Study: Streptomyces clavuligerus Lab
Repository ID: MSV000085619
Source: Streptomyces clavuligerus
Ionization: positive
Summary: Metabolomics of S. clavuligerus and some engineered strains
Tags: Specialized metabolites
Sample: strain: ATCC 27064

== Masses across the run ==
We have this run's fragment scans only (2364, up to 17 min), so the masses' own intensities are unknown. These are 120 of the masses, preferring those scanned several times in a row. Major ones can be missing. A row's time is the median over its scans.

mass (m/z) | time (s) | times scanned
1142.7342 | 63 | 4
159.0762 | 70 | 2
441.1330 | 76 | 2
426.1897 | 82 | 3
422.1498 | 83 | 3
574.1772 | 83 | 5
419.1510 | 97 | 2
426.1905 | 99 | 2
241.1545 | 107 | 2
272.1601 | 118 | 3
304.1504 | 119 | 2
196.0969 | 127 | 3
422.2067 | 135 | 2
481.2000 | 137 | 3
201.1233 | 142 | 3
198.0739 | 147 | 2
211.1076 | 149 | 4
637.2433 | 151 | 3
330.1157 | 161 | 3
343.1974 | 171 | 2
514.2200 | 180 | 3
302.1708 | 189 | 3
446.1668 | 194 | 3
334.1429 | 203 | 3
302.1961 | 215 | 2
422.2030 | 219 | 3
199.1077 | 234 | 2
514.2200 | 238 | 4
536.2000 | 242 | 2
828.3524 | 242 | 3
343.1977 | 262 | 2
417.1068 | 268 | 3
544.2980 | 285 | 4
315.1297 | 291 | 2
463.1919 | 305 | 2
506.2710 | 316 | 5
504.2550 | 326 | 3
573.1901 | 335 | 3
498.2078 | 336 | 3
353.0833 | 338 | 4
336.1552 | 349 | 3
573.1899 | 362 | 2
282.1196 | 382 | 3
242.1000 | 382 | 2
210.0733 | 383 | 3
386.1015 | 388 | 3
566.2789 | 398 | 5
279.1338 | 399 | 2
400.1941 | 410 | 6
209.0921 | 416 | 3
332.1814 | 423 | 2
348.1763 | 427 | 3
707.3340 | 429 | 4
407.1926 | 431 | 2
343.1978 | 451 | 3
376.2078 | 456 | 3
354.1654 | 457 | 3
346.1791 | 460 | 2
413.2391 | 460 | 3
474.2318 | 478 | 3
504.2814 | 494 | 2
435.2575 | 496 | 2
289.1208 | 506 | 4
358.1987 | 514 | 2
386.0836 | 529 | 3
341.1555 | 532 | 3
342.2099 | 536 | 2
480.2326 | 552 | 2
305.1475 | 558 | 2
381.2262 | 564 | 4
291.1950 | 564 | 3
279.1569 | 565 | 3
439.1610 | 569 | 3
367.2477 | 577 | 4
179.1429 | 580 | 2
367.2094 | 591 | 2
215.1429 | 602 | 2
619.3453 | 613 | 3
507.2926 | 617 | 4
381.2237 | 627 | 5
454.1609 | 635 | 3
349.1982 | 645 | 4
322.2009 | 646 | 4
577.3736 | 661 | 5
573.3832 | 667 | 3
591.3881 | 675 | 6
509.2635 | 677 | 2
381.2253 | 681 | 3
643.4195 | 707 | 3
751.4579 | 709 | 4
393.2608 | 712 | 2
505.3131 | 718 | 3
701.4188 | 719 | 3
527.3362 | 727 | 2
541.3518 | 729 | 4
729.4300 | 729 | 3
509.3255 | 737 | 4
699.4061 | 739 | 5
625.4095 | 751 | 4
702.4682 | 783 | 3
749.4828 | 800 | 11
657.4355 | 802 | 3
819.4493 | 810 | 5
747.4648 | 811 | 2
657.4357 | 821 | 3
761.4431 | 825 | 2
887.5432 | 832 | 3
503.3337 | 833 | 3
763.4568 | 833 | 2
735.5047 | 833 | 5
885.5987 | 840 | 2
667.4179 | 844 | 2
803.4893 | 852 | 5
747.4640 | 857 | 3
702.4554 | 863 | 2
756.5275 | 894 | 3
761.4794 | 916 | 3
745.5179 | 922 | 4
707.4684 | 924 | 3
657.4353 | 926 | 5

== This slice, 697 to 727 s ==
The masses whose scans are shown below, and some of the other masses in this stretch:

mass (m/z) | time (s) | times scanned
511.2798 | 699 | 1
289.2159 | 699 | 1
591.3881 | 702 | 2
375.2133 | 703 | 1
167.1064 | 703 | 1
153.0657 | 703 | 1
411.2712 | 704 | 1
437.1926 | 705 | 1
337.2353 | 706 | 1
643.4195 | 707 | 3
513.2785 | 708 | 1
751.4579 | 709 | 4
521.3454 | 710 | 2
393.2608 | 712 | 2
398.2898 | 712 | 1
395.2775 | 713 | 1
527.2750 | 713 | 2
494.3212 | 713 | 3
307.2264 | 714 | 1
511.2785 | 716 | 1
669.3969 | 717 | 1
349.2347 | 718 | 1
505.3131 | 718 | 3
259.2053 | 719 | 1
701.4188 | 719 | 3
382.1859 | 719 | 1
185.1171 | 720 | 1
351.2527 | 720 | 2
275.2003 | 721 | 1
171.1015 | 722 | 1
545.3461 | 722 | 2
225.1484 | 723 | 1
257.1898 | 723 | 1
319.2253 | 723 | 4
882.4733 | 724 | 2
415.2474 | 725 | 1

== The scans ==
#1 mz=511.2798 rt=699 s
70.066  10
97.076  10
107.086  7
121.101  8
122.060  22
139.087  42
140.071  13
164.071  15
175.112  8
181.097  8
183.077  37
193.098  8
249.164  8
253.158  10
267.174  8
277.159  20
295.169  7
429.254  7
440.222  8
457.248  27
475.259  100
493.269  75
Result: Ion formula C29H39N2O6+; adduct and structure open. (p = 1.00).
Fragment ions: 70.066 = C4H8N+ | 97.076 = C5H9N2+ | 107.086 = C8H11+ | 121.101 = C9H13+ | 122.060 = C7H8NO+ | 139.087 = C7H11N2O+ | 140.071 = C7H10NO2+ | 164.071 = C9H10NO2+ | 175.112 = C12H15O+ | 181.097 = C9H13N2O2+ | 183.077 = C8H11N2O3+ | 193.098 = C10H13N2O2+ | 249.164 = C19H21+ | 253.158 = C18H21O+ | 267.174 = C19H23O+ | 277.159 = C20H21O+ | 295.169 = C20H23O2+ | 429.254 = C28H33N2O2+ | 440.222 = C29H30NO3+ | 457.248 = C29H33N2O3+ (loss of 3 H2O) | 475.259 = C29H35N2O4+ (loss of 2 H2O) | 493.269 = C29H37N2O5+ (loss of H2O)

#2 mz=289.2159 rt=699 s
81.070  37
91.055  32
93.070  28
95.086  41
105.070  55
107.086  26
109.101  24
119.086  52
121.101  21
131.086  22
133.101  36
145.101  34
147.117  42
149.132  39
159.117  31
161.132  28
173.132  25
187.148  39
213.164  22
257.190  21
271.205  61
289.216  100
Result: Ion formula C19H29O2+; adduct and structure open. (p = 1.00).
Fragment ions: 81.070 = C6H9+ | 91.055 = C7H7+ | 93.070 = C7H9+ | 95.086 = C7H11+ | 105.070 = C8H9+ | 107.086 = C8H11+ | 109.101 = C8H13+ | 119.086 = C9H11+ | 121.101 = C9H13+ | 131.086 = C10H11+ | 133.101 = C10H13+ | 145.101 = C11H13+ | 147.117 = C11H15+ | 149.132 = C11H17+ | 159.117 = C12H15+ | 161.132 = C12H17+ | 173.132 = C13H17+ | 187.148 = C14H19+ | 213.164 = C16H21+ (loss of C3H8O2) | 257.190 = C18H25O+ (loss of CH4O) | 271.205 = C19H27O+ (loss of H2O) | 289.216 = precursor

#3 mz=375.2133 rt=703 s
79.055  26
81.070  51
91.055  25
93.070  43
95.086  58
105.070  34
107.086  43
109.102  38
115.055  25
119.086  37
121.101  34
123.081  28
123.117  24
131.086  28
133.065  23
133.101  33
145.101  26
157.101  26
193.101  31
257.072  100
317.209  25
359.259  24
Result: Small ions: 157.101 C12H13+, 145.101 C11H13+, 133.101 C10H13+, 131.086 C10H11+, 123.117 C9H15+, 123.081 C8H11O+, 121.101 C9H13+, 119.086 C9H11+, 115.055 C9H7+, 109.102 C8H13+, 107.086 C8H11+, 105.070 C8H9+, 95.086 C7H11+, 93.070 C7H9+, 91.055 C7H7+, 81.070 C6H9+.

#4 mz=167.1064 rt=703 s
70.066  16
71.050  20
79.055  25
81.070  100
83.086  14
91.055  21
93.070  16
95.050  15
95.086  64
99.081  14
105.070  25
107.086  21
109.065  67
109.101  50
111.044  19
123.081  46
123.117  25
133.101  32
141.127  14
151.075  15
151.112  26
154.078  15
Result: Mass differences fit CO2 to 123.117, C4H8 to 111.044, C2H4O2 to 107.086. Small ions: 151.112 C10H15O+, 133.101 C10H13+, 123.117 C9H15+, 123.081 C8H11O+, 111.044 C6H7O2+, 109.101 C8H13+, 109.065 C7H9O+, 107.086 C8H11+, 105.070 C8H9+, 99.081 C6H11O+, 95.086 C7H11+, 95.050 C6H7O+, 93.070 C7H9+, 91.055 C7H7+, 81.070 C6H9+.

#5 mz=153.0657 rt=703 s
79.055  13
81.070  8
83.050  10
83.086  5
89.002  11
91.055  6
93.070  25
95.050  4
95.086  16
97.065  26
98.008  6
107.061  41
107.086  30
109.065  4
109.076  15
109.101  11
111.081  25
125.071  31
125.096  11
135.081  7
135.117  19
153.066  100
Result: C7H9N2O2+; most likely C7H8N2O2 as [M+H]+. No structure assigned.

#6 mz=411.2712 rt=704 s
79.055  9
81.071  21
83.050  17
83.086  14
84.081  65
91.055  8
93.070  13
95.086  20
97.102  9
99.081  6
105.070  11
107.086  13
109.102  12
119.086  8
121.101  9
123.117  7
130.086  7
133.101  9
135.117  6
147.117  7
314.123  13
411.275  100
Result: Small ions: 147.117 C11H15+, 135.117 C10H15+, 133.101 C10H13+, 130.086 C6H12NO2+, 123.117 C9H15+, 121.101 C9H13+, 119.086 C9H11+, 109.102 C8H13+, 107.086 C8H11+, 105.070 C8H9+, 99.081 C6H11O+, 97.102 C7H13+, 95.086 C7H11+, 93.070 C7H9+, 91.055 C7H7+, 84.081 C5H10N+, 83.086 C6H11+, 83.050 C5H7O+, 79.055 C6H7+.

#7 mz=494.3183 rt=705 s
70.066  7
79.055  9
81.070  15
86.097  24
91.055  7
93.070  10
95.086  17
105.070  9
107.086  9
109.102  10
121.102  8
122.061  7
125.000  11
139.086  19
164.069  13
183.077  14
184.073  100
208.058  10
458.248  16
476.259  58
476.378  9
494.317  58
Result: Small ions: 139.086 C7H11N2O+, 122.061 C7H8NO+, 109.102 C8H13+, 107.086 C8H11+, 105.070 C8H9+, 95.086 C7H11+, 93.070 C7H9+, 86.097 C5H12N+, 81.070 C6H9+.

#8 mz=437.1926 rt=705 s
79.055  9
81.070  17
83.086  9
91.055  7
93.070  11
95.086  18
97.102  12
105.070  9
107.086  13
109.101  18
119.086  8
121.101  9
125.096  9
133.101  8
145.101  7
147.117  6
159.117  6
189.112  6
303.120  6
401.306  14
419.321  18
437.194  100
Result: Small ions: 159.117 C12H15+, 147.117 C11H15+, 145.101 C11H13+, 133.101 C10H13+, 125.096 C8H13O+, 121.101 C9H13+, 119.086 C9H11+, 109.101 C8H13+, 107.086 C8H11+, 105.070 C8H9+, 97.102 C7H13+, 95.086 C7H11+, 93.070 C7H9+, 91.055 C7H7+, 83.086 C6H11+, 81.070 C6H9+.

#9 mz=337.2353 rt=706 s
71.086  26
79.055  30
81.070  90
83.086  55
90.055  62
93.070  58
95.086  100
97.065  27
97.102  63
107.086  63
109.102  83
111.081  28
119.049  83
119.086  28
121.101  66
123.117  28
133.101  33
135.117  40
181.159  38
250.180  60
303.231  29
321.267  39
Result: Small ions: 135.117 C10H15+, 133.101 C10H13+, 123.117 C9H15+, 121.101 C9H13+, 119.086 C9H11+, 111.081 C7H11O+, 109.102 C8H13+, 107.086 C8H11+, 97.102 C7H13+, 97.065 C6H9O+, 95.086 C7H11+, 93.070 C7H9+, 90.055 C3H8NO2+, 83.086 C6H11+, 81.070 C6H9+.

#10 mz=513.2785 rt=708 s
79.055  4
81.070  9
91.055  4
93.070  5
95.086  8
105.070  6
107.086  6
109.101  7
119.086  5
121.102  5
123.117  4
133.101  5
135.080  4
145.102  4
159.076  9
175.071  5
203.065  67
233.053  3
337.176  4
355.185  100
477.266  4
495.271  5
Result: Small ions: 121.102 C9H13+, 109.101 C8H13+, 107.086 C8H11+, 105.070 C8H9+, 95.086 C7H11+, 93.070 C7H9+, 81.070 C6H9+.

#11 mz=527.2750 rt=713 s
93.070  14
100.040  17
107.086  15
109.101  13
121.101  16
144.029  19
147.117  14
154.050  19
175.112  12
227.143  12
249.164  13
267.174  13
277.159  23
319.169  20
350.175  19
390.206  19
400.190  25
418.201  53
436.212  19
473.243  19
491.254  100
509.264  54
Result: C29H39N2O7+; most likely C29H38N2O7 as [M+H]+. No structure assigned. (p = 0.93).
Fragment ions: 93.070 = C7H9+ | 100.040 = C4H6NO2+ | 107.086 = C8H11+ | 109.101 = C8H13+ | 121.101 = C9H13+ | 144.029 = C5H6NO4+ | 147.117 = C11H15+ | 154.050 = C7H8NO3+ | 175.112 = C12H15O+ | 227.143 = C16H19O+ | 249.164 = C19H21+ | 267.174 = C19H23O+ | 277.159 = C20H21O+ | 319.169 = C22H23O2+ | 350.175 = C22H24NO3+ | 390.206 = C25H28NO3+ | 400.190 = C26H26NO3+ | 418.201 = C26H28NO4+ | 436.212 = C26H30NO5+ (loss of C3H9NO2) | 473.243 = C29H33N2O4+ (loss of 3 H2O) | 491.254 = C29H35N2O5+ (loss of 2 H2O) | 509.264 = C29H37N2O6+ (loss of H2O)
Chance of each structure for C29H38N2O7 [M+H]+: 10-epi-hydroxymaltophilin, CCC1CC2CC3C4CC=CC(=O)NCCC(O)C5NC(=O)C(=C(O)C=CC4CC(=O)C3C2(O)C1C)C5=O 18% | something else 82%

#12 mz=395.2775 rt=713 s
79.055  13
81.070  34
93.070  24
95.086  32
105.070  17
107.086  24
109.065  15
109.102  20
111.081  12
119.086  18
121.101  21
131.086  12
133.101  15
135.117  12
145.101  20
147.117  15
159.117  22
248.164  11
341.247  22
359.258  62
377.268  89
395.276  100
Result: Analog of Protolichesterinic acid (C=C1C(=O)OC(CCCCCCCCCCCCC)C1C(=O)O); mass difference +70.0419, +C4H6O. 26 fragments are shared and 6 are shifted. Likely C23H38O5, observed as [M+H]+. The formula is firmer than the structure.
Fragment ions: 79.055 = C6H7+ | 81.070 = C6H9+ | 93.070 = C7H9+ | 95.086 = C7H11+ | 105.070 = C8H9+ | 107.086 = C8H11+ | 109.065 = C7H9O+ | 109.102 = C8H13+ | 119.086 = C9H11+ | 121.101 = C9H13+ | 131.086 = C10H11+ | 133.101 = C10H13+ | 135.117 = C10H15+ | 145.101 = C11H13+ | 159.117 = C12H15+ | 341.247 = C23H33O2+ (loss of 3 H2O) | 359.258 = C23H35O3+ (loss of 2 H2O) | 377.268 = C23H37O4+ (loss of H2O) | 395.276 = precursor

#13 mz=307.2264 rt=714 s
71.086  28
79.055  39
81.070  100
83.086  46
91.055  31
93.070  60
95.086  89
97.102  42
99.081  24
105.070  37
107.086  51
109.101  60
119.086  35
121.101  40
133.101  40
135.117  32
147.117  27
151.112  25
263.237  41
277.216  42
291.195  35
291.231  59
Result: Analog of FA 18:4; mass difference +30.0106, +CH2O. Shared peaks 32, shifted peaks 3. So [M+H]+ of C19H30O3. The scaffold is a hypothesis.
Fragment ions: 71.086 = C5H11+ | 79.055 = C6H7+ | 81.070 = C6H9+ | 83.086 = C6H11+ | 91.055 = C7H7+ | 93.070 = C7H9+ | 95.086 = C7H11+ | 97.102 = C7H13+ | 99.081 = C6H11O+ | 105.070 = C8H9+ | 107.086 = C8H11+ | 109.101 = C8H13+ | 119.086 = C9H11+ | 121.101 = C9H13+ | 133.101 = C10H13+ | 135.117 = C10H15+ | 147.117 = C11H15+ | 151.112 = C10H15O+ | 277.216 = C18H29O2+ (loss of CH2O)

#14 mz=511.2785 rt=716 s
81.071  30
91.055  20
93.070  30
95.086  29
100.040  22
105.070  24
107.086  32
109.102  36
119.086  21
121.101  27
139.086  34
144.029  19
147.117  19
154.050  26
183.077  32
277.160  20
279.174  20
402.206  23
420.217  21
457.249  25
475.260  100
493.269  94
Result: C29H39N2O6+; most likely C29H38N2O6 as [M+H]+. No structure assigned. (p = 0.97).
Fragment ions: 81.071 = C6H9+ | 91.055 = C7H7+ | 93.070 = C7H9+ | 95.086 = C7H11+ | 100.040 = C4H6NO2+ | 105.070 = C8H9+ | 107.086 = C8H11+ | 109.102 = C8H13+ | 119.086 = C9H11+ | 121.101 = C9H13+ | 139.086 = C7H11N2O+ | 144.029 = C5H6NO4+ | 147.117 = C11H15+ | 154.050 = C7H8NO3+ | 183.077 = C8H11N2O3+ | 277.160 = C20H21O+ | 279.174 = C20H23O+ | 402.206 = C26H28NO3+ | 420.217 = C26H30NO4+ (loss of C3H9NO2) | 457.249 = C29H33N2O3+ (loss of 3 H2O) | 475.260 = C29H35N2O4+ (loss of 2 H2O) | 493.269 = C29H37N2O5+ (loss of H2O)

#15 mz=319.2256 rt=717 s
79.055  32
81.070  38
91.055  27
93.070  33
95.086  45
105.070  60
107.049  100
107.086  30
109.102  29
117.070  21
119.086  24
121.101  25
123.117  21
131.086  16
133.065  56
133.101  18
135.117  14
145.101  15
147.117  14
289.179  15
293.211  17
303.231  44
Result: Best ion formula, uncertain: C20H31O3+. (p = 0.80).
Fragment ions: 79.055 = C6H7+ | 81.070 = C6H9+ | 91.055 = C7H7+ | 93.070 = C7H9+ | 95.086 = C7H11+ | 105.070 = C8H9+ | 107.049 = C7H7O+ | 107.086 = C8H11+ | 109.102 = C8H13+ | 117.070 = C9H9+ | 119.086 = C9H11+ | 121.101 = C9H13+ | 123.117 = C9H15+ | 131.086 = C10H11+ | 133.065 = C9H9O+ | 133.101 = C10H13+ | 135.117 = C10H15+ | 145.101 = C11H13+ | 147.117 = C11H15+ | 293.211 = C18H29O3+ (loss of C2H2)

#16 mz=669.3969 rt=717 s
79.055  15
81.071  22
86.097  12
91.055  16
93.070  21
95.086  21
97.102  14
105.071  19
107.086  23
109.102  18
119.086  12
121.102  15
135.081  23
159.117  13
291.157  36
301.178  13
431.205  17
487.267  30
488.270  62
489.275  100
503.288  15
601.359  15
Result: Small ions: 159.117 C12H15+, 135.081 C9H11O+, 121.102 C9H13+, 119.086 C9H11+, 107.086 C8H11+, 93.070 C7H9+.

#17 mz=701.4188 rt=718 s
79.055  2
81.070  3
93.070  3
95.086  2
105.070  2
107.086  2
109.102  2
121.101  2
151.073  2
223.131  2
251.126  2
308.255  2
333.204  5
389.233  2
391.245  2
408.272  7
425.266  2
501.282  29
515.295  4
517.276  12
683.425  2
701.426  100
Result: Small ions: 121.101 C9H13+, 109.102 C8H13+, 107.086 C8H11+, 105.070 C8H9+, 95.086 C7H11+, 93.070 C7H9+, 81.070 C6H9+, 79.055 C6H7+.

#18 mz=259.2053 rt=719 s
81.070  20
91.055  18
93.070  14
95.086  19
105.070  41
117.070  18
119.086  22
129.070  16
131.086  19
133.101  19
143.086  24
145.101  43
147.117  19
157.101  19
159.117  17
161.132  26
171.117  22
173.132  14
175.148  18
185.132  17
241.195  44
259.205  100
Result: Formula only (level 4): ion C18H27O+; adduct uncertain.
Fragment ions: 81.070 = C6H9+ | 91.055 = C7H7+ | 93.070 = C7H9+ | 95.086 = C7H11+ | 105.070 = C8H9+ | 117.070 = C9H9+ | 119.086 = C9H11+ | 129.070 = C10H9+ | 131.086 = C10H11+ | 133.101 = C10H13+ | 143.086 = C11H11+ | 145.101 = C11H13+ | 147.117 = C11H15+ | 157.101 = C12H13+ | 159.117 = C12H15+ | 161.132 = C12H17+ (loss of C6H10O) | 171.117 = C13H15+ (loss of C5H12O) | 173.132 = C13H17+ (loss of C5H10O) | 175.148 = C13H19+ (loss of C5H8O) | 185.132 = C14H17+ (loss of C4H10O) | 241.195 = C18H25+ (loss of H2O) | 259.205 = precursor

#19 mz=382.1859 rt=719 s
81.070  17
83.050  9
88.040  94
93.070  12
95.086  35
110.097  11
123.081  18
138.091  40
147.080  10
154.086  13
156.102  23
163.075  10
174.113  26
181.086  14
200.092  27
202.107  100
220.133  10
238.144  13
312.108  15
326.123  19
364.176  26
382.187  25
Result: C19H28NO7+; most likely C19H27NO7 as [M+H]+. No structure assigned. (p = 0.76).
Fragment ions: 81.070 = C6H9+ | 83.050 = C5H7O+ | 88.040 = C3H6NO2+ | 93.070 = C7H9+ | 95.086 = C7H11+ | 110.097 = C7H12N+ | 123.081 = C8H11O+ | 138.091 = C8H12NO+ | 147.080 = C10H11O+ | 154.086 = C8H12NO2+ | 156.102 = C8H14NO2+ | 163.075 = C10H11O2+ | 174.113 = C8H16NO3+ | 181.086 = C10H13O3+ | 200.092 = C9H14NO4+ | 202.107 = C9H16NO4+ | 220.133 = C13H18NO2+ | 238.144 = C13H20NO3+ | 312.108 = C14H18NO7+ (loss of C5H10) | 326.123 = C15H20NO7+ (loss of C4H8) | 364.176 = C19H26NO6+ (loss of H2O) | 382.187 = precursor

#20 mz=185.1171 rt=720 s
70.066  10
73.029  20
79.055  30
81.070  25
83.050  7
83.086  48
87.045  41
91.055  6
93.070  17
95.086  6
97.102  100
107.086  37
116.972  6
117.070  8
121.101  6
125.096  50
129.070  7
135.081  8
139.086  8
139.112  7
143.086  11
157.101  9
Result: Ion formula C10H17O3+; adduct and structure open. (p = 1.00).
Fragment ions: 73.029 = C3H5O2+ | 79.055 = C6H7+ | 81.070 = C6H9+ | 83.050 = C5H7O+ | 83.086 = C6H11+ | 87.045 = C4H7O2+ (loss of C6H10O) | 91.055 = C7H7+ | 93.070 = C7H9+ (loss of C3H8O3) | 95.086 = C7H11+ (loss of C3H6O3) | 97.102 = C7H13+ (loss of C3H4O3) | 107.086 = C8H11+ (loss of C2H6O3) | 117.070 = C9H9+ | 121.101 = C9H13+ (loss of CH2O2 + H2O) | 125.096 = C8H13O+ (loss of C2H4O2) | 135.081 = C9H11O+ | 139.112 = C9H15O+ (loss of CH2O2)

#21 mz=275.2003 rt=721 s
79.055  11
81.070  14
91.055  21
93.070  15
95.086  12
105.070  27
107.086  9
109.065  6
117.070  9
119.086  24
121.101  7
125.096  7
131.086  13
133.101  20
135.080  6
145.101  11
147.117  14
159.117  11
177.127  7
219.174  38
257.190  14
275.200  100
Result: Ion formula C18H27O2+; adduct and structure open. (p = 1.00).
Fragment ions: 79.055 = C6H7+ | 81.070 = C6H9+ | 91.055 = C7H7+ | 93.070 = C7H9+ | 95.086 = C7H11+ | 105.070 = C8H9+ | 107.086 = C8H11+ | 109.065 = C7H9O+ | 117.070 = C9H9+ | 119.086 = C9H11+ | 121.101 = C9H13+ | 125.096 = C8H13O+ | 131.086 = C10H11+ | 133.101 = C10H13+ | 135.080 = C9H11O+ | 145.101 = C11H13+ | 147.117 = C11H15+ | 159.117 = C12H15+ | 177.127 = C12H17O+ (loss of C6H10O) | 219.174 = C15H23O+ (loss of C3H4O) | 257.190 = C18H25O+ (loss of H2O) | 275.200 = precursor

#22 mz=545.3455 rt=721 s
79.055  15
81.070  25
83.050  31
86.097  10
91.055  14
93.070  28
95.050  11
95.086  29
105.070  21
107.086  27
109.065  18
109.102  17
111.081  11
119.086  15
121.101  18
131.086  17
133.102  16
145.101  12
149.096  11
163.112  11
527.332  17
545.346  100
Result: Small ions: 163.112 C11H15O+, 149.096 C10H13O+, 145.101 C11H13+, 133.102 C10H13+, 131.086 C10H11+, 121.101 C9H13+, 119.086 C9H11+, 111.081 C7H11O+, 109.102 C8H13+, 109.065 C7H9O+, 107.086 C8H11+, 105.070 C8H9+, 95.086 C7H11+, 95.050 C6H7O+, 93.070 C7H9+, 91.055 C7H7+, 86.097 C5H12N+, 81.070 C6H9+, 79.055 C6H7+.

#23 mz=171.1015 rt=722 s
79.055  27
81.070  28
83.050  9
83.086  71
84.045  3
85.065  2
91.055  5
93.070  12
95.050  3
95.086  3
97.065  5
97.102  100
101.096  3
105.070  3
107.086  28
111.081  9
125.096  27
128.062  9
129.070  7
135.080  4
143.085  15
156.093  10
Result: Ion formula C9H15O3+; adduct and structure open. (p = 1.00).
Fragment ions: 79.055 = C6H7+ (loss of C3H8O3) | 81.070 = C6H9+ (loss of C3H6O3) | 83.050 = C5H7O+ (loss of C4H8O2) | 83.086 = C6H11+ (loss of C3H4O3) | 91.055 = C7H7+ | 93.070 = C7H9+ (loss of C2H6O3) | 97.065 = C6H9O+ (loss of C3H6O2) | 97.102 = C7H13+ (loss of C2H2O3) | 107.086 = C8H11+ (loss of CH2O2 + H2O) | 111.081 = C7H11O+ (loss of C2H4O2) | 125.096 = C8H13O+ (loss of CH2O2)

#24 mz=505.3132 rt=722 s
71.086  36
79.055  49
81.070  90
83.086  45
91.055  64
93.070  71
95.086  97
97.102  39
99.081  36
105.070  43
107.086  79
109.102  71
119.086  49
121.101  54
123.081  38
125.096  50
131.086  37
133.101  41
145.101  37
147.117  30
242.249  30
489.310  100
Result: Small ions: 147.117 C11H15+, 145.101 C11H13+, 133.101 C10H13+, 131.086 C10H11+, 125.096 C8H13O+, 123.081 C8H11O+, 121.101 C9H13+, 119.086 C9H11+, 109.102 C8H13+, 107.086 C8H11+, 105.070 C8H9+, 99.081 C6H11O+, 97.102 C7H13+, 95.086 C7H11+, 93.070 C7H9+, 91.055 C7H7+, 83.086 C6H11+, 81.070 C6H9+, 79.055 C6H7+.

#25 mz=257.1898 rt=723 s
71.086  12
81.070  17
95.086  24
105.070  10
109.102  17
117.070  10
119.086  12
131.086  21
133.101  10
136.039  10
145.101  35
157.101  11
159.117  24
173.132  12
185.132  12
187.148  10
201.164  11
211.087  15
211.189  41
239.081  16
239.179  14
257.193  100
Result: Mass differences fit H2O to 239.179. Small ions: 173.132 C13H17+, 159.117 C12H15+, 157.101 C12H13+, 145.101 C11H13+, 133.101 C10H13+, 131.086 C10H11+, 119.086 C9H11+, 117.070 C9H9+, 109.102 C8H13+, 105.070 C8H9+, 95.086 C7H11+, 81.070 C6H9+.

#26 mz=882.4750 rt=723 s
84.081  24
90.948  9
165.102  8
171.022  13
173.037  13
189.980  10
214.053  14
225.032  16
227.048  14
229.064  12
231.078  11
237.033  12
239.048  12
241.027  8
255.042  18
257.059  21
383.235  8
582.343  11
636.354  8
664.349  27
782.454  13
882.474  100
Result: Small ions: 84.081 C5H10N+.

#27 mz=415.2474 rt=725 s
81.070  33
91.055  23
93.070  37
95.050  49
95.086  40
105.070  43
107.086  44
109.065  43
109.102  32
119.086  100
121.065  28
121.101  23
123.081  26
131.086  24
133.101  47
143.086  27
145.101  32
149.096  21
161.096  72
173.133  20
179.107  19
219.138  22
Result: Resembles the [M+H]+ spectrum of Atranone B (COC1=C(C(C)C)C2CC=C(C)C3OC(C)(O)C4C(=O)OC(=C(C)CCC2(C)OC1=O)C34, m/z 447.2377); the precursor differs by -O2. 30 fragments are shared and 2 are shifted. Formula C25H34O5, [M+H]+. The scaffold is a hypothesis.
Fragment ions: 81.070 = C6H9+ | 91.055 = C7H7+ | 93.070 = C7H9+ | 95.050 = C6H7O+ | 95.086 = C7H11+ | 105.070 = C8H9+ | 107.086 = C8H11+ | 109.065 = C7H9O+ | 109.102 = C8H13+ | 119.086 = C9H11+ | 121.065 = C8H9O+ | 121.101 = C9H13+ | 123.081 = C8H11O+ | 131.086 = C10H11+ | 133.101 = C10H13+ | 143.086 = C11H11+ | 145.101 = C11H13+ | 149.096 = C10H13O+ | 161.096 = C11H13O+

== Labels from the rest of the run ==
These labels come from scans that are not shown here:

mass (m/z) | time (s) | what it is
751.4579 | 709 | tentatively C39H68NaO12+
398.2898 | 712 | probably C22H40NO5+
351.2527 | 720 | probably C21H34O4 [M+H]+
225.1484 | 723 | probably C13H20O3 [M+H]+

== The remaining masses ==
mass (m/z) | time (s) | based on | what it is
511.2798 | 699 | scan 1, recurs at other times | C29H39N2O6+ (perhaps background, or a peak's tail)
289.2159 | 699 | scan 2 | C19H29O2+
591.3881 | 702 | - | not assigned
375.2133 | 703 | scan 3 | not assigned
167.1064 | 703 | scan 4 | not assigned
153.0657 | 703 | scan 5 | probably C7H8N2O2 [M+H]+
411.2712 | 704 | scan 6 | not assigned
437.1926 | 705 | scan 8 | not assigned
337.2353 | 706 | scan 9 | not assigned
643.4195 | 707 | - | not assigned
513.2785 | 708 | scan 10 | not assigned
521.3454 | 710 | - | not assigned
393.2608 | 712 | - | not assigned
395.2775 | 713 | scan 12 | probably C23H38O5 [M+H]+
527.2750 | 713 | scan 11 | probably C29H38N2O7 [M+H]+
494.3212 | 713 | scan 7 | not assigned
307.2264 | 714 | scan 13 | probably C19H30O3 [M+H]+
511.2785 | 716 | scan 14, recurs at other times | probably C29H38N2O6 [M+H]+ (perhaps background, or a peak's tail)
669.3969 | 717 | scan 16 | not assigned
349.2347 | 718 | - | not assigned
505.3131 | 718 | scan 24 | not assigned
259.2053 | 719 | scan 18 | C18H27O+
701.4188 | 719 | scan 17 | not assigned
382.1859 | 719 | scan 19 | probably C19H27NO7 [M+H]+
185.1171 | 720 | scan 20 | C10H17O3+
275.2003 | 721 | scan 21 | C18H27O2+
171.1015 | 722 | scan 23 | C9H15O3+
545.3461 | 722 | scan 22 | not assigned
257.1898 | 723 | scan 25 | not assigned
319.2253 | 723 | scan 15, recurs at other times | tentatively C20H31O3+ (perhaps background, or a peak's tail)
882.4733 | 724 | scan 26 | not assigned
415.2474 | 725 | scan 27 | probably C25H34O5 [M+H]+